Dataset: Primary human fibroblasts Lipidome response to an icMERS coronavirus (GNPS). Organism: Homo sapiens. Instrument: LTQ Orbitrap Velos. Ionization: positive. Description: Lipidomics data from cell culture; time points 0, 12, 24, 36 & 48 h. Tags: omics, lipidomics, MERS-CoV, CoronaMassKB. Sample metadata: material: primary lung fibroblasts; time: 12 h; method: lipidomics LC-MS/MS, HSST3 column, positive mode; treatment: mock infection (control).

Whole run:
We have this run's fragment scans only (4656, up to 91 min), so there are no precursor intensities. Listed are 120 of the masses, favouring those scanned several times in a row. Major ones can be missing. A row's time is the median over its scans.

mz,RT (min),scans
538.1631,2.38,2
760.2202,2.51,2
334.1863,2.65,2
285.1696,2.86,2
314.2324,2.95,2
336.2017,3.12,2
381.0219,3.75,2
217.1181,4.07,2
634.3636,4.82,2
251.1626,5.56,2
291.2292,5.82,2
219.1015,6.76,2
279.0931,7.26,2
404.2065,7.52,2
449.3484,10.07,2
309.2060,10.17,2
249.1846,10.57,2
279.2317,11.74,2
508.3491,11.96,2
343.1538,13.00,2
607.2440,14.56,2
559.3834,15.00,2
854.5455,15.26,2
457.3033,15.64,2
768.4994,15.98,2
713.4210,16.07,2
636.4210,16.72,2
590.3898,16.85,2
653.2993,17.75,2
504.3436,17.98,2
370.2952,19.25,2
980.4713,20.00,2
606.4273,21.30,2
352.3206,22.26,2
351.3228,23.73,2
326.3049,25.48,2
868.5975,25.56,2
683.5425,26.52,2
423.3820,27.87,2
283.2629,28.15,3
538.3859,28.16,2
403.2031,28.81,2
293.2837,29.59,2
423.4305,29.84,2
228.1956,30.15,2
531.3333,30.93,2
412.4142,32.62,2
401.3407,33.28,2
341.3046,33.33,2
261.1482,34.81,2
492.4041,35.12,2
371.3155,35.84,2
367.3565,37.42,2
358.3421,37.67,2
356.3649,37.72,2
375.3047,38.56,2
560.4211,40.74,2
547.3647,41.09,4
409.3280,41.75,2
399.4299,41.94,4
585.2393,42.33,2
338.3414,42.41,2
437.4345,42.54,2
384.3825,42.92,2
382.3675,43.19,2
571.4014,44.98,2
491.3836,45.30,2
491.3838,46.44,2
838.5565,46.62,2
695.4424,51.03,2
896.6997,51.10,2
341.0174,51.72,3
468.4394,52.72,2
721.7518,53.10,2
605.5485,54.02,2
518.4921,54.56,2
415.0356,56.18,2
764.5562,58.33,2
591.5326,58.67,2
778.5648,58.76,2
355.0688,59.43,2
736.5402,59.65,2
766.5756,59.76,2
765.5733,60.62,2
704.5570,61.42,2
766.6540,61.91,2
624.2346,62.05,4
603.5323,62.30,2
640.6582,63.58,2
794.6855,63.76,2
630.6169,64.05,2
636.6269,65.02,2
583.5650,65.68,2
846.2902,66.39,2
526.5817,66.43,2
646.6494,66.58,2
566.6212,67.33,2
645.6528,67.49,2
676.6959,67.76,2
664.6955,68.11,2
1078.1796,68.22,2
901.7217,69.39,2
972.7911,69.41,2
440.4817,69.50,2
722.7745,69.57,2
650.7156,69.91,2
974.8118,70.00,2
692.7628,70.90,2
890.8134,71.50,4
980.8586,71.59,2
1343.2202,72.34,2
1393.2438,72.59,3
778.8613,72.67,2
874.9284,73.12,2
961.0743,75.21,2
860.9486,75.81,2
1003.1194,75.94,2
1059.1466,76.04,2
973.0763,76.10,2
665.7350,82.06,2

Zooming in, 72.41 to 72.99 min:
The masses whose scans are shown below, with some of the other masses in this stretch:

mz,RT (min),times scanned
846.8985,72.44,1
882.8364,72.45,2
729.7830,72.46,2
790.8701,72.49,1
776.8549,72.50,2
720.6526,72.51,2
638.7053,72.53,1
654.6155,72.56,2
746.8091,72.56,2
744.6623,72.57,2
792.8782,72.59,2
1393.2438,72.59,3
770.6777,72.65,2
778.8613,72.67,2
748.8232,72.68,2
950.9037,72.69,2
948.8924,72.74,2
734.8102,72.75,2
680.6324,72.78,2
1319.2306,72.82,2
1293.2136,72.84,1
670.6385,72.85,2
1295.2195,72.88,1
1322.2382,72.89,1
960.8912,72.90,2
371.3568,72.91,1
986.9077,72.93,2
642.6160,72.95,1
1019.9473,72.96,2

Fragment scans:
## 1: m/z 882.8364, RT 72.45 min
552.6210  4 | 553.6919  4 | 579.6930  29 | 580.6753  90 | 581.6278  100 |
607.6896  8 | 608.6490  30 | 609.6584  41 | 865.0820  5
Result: Best ion formula, uncertain: C55H110NO6+. The selected precursor is its M+2 isotope peak.

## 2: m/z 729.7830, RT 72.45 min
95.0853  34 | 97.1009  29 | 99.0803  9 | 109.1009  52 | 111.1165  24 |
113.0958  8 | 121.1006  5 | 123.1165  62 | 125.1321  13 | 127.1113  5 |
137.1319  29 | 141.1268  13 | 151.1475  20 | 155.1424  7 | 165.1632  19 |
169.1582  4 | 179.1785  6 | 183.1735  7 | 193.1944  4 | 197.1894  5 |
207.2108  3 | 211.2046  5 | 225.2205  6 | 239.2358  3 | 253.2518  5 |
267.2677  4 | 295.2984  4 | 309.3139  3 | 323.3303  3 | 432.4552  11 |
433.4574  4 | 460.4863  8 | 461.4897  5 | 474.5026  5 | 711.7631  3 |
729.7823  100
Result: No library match. Tentative formulas, best first: C51H101O+, score 0.63. If right, neutral C51H100O, [M+H]+. Assuming C51H101O+: assigned ions: 323.3303 C22H43O+, 309.3139 C21H41O+, 295.2984 C20H39O+, 267.2677 C18H35O+, 253.2518 C17H33O+, 239.2358 C16H31O+, 225.2205 C15H29O+, 211.2046 C14H27O+, 207.2108 C15H27+, 197.1894 C13H25O+, 193.1944 C14H25+, 183.1735 C12H23O+, 179.1785 C13H23+, 169.1582 C11H21O+, 165.1632 C12H21+, 155.1424 C10H19O+, 151.1475 C11H19+, 141.1268 C9H17O+, 137.1319 C10H17+, 127.1113 C8H15O+, 125.1321 C9H17+, 123.1165 C9H15+, 121.1006 C9H13+, 113.0958 C7H13O+, 111.1165 C8H15+, 109.1009 C8H13+, 99.0803 C6H11O+, 97.1009 C7H13+, 95.0853 C7H11+.

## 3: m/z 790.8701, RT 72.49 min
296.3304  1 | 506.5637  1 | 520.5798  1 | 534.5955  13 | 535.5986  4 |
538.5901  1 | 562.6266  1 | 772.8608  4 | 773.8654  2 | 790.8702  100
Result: [M+H]+ of C54H111NO; a weak lead is N,N-dioctadecyloctadecan-1-amine oxide, CCCCCCCCCCCCCCCCCC[N+]([O-])(CCCCCCCCCCCCCCCCCC)CCCCCCCCCCCCCCCCCC or something close to it. Estimated probability 0.60.
Annotated peaks:
- 296.3304 C20H42N+
- 506.5637 C35H72N+
- 520.5798 C36H74N+
- 534.5955 C37H76N+
- 538.5901 C36H76NO+
- 562.6266 C39H80N+
- 772.8608 C54H110N+
- 790.8702 precursor

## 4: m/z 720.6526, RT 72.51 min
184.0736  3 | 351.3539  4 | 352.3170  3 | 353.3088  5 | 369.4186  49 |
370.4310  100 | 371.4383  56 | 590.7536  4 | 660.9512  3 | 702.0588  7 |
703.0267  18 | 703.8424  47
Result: Best ion formula, uncertain: C45H86NO5+. A better scan would help confirm this. Some main peaks are unassigned, so the spectrum may be mixed.

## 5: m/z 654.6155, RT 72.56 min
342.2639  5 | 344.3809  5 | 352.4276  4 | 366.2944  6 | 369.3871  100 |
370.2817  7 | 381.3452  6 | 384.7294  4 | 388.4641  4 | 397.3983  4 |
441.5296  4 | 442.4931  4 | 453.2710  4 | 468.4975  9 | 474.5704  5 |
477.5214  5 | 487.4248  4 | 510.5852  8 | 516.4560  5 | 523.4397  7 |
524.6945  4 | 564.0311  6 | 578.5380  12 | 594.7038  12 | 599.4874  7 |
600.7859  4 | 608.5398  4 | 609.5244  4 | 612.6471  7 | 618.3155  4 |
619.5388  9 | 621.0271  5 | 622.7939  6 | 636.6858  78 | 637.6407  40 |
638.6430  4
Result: Best ion formula, uncertain: C44H80NO2+. A better scan would help confirm this.

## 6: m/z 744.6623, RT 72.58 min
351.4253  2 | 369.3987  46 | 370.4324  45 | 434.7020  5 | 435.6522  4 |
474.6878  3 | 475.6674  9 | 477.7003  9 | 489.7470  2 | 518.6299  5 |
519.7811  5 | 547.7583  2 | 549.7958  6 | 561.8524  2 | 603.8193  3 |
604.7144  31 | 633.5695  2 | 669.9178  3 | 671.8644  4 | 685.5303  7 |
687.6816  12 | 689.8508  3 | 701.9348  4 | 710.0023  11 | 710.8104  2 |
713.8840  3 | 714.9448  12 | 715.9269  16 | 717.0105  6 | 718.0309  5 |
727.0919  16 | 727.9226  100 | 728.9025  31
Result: Best ion formula, uncertain: C51H86NO2+. A better scan would help confirm this.

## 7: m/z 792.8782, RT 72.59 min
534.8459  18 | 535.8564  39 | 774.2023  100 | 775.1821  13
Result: Best ion formula, uncertain: C54H112NO+. The selected precursor is its M+2 isotope peak.

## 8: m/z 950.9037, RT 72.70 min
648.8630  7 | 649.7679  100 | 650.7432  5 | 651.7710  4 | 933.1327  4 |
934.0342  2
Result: Best ion formula, uncertain: C60H118NO6+. The selected precursor is its M+2 isotope peak.

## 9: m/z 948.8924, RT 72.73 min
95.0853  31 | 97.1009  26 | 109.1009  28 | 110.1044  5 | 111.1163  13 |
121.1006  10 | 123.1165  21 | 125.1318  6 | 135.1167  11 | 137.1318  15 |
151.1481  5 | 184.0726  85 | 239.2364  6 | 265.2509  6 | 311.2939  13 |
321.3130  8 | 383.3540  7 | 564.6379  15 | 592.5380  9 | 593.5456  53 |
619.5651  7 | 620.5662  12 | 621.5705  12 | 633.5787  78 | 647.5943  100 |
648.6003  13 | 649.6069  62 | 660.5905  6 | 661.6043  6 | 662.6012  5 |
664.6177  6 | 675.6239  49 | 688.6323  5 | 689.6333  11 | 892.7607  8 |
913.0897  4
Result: [M+NH4]+ of TG 57:1, C60H114O6 (rule-based lipid annotation).
Annotated peaks:
- 95.0853 C7H11+
- 97.1009 C7H13+
- 109.1009 C8H13+
- 111.1163 C8H15+
- 121.1006 C9H13+
- 123.1165 C9H15+
- 125.1318 C9H17+
- 135.1167 C10H15+
- 137.1318 C10H17+
- 151.1481 C11H19+
- 239.2364 C16H31O+
- 265.2509 C18H33O+
- 311.2939 C20H39O2+
- 321.3130 C22H41O+
- 593.5456 C38H73O4+
- 619.5651 C40H75O4+
- 633.5787 C41H77O4+
- 647.5943 C42H79O4+
- 649.6069 C42H81O4+
- 662.6012 C42H80NO4+
- 664.6177 C42H82NO4+
- 675.6239 C44H83O4+

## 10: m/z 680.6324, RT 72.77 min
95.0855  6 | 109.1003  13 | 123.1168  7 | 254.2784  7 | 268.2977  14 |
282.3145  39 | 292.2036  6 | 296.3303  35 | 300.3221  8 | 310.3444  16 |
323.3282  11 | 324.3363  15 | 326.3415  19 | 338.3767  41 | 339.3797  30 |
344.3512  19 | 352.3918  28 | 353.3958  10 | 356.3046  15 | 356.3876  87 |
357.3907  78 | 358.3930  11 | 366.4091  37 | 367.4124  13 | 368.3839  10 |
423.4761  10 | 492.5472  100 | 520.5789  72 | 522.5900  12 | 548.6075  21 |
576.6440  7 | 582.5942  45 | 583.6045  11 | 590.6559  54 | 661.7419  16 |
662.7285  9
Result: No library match. No formula scored well. Low-mass fragments fit 123.1168 C9H15+, 95.0855 C7H11+.

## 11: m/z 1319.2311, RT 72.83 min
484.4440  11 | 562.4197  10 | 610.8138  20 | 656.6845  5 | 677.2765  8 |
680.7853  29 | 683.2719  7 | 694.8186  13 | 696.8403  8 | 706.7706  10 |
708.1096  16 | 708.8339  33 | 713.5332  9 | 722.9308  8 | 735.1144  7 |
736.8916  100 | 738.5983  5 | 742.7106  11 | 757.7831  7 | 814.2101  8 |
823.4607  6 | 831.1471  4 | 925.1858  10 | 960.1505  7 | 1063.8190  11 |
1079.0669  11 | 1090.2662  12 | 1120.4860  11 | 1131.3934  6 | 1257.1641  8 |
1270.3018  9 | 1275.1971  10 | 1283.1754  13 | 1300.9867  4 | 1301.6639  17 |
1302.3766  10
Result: Best ion formula, uncertain: C90H160NO4+. Another ion of the same compound would help confirm this. Some main peaks are unassigned, so the spectrum may be mixed.

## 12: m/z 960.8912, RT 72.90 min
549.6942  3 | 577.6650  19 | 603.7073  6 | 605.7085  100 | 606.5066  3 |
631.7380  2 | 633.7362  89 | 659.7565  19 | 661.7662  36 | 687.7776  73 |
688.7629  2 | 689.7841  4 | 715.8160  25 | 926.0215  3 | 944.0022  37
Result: Best ion formula, uncertain: C61H118NO6+.

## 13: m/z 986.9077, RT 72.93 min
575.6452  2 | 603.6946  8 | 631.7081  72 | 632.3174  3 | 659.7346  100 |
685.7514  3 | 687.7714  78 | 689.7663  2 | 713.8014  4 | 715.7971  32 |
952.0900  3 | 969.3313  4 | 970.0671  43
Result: Best ion formula, uncertain: C63H120NO6+. A better scan would help confirm this.

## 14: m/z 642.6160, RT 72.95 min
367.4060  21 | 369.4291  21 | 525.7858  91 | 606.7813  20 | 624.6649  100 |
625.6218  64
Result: Best ion formula, uncertain: C43H80NO2+. A better scan would help confirm this.

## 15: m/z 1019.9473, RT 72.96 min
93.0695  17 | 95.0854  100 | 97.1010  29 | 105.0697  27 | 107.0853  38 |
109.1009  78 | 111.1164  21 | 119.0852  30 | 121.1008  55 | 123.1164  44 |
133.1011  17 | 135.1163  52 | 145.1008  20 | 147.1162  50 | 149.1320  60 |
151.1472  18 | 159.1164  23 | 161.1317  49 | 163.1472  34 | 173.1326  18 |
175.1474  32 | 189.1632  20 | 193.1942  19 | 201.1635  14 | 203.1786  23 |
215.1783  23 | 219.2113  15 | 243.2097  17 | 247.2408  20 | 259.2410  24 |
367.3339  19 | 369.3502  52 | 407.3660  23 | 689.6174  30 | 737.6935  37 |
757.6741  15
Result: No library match. No formula scored well. Low-mass fragments fit 173.1326 C13H17+, 161.1317 C12H17+, 159.1164 C12H15+, 149.1320 C11H17+, 147.1162 C11H15+, 145.1008 C11H13+, 135.1163 C10H15+, 133.1011 C10H13+, 123.1164 C9H15+, 121.1008 C9H13+, 119.0852 C9H11+, 111.1164 C8H15+, 109.1009 C8H13+, 107.0853 C8H11+, 105.0697 C8H9+, 97.1010 C7H13+, 95.0854 C7H11+, 93.0695 C7H9+.

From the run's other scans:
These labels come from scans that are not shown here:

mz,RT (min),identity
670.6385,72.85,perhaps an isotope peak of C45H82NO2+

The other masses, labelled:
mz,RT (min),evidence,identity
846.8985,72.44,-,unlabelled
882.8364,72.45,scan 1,perhaps an isotope peak of C55H110NO6+
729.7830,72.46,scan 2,unlabelled
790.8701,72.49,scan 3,"tentatively N,N-dioctadecyloctadecan-1-amine oxide or an isomer, C54H111NO [M+H]+, usually a lab contaminant"
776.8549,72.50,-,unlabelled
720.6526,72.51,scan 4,tentatively C45H86NO5+ (the spectrum may be mixed)
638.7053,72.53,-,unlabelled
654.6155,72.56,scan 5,tentatively C44H80NO2+
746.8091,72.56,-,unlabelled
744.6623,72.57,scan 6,tentatively C51H86NO2+
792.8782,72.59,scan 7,perhaps an isotope peak of C54H112NO+
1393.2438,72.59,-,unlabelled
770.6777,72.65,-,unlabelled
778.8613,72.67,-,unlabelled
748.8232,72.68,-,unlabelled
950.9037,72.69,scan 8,perhaps an isotope peak of C60H118NO6+
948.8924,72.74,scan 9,"TG 57:1, C60H114O6 [M+NH4]+"
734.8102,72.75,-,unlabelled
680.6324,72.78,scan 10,unlabelled
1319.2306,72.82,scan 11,tentatively C90H160NO4+ (the spectrum may be mixed)
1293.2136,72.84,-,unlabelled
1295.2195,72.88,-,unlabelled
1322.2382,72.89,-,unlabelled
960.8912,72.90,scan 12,tentatively C61H118NO6+
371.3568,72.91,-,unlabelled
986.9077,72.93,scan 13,tentatively C63H120NO6+
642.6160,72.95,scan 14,tentatively C43H80NO2+
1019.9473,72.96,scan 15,unlabelled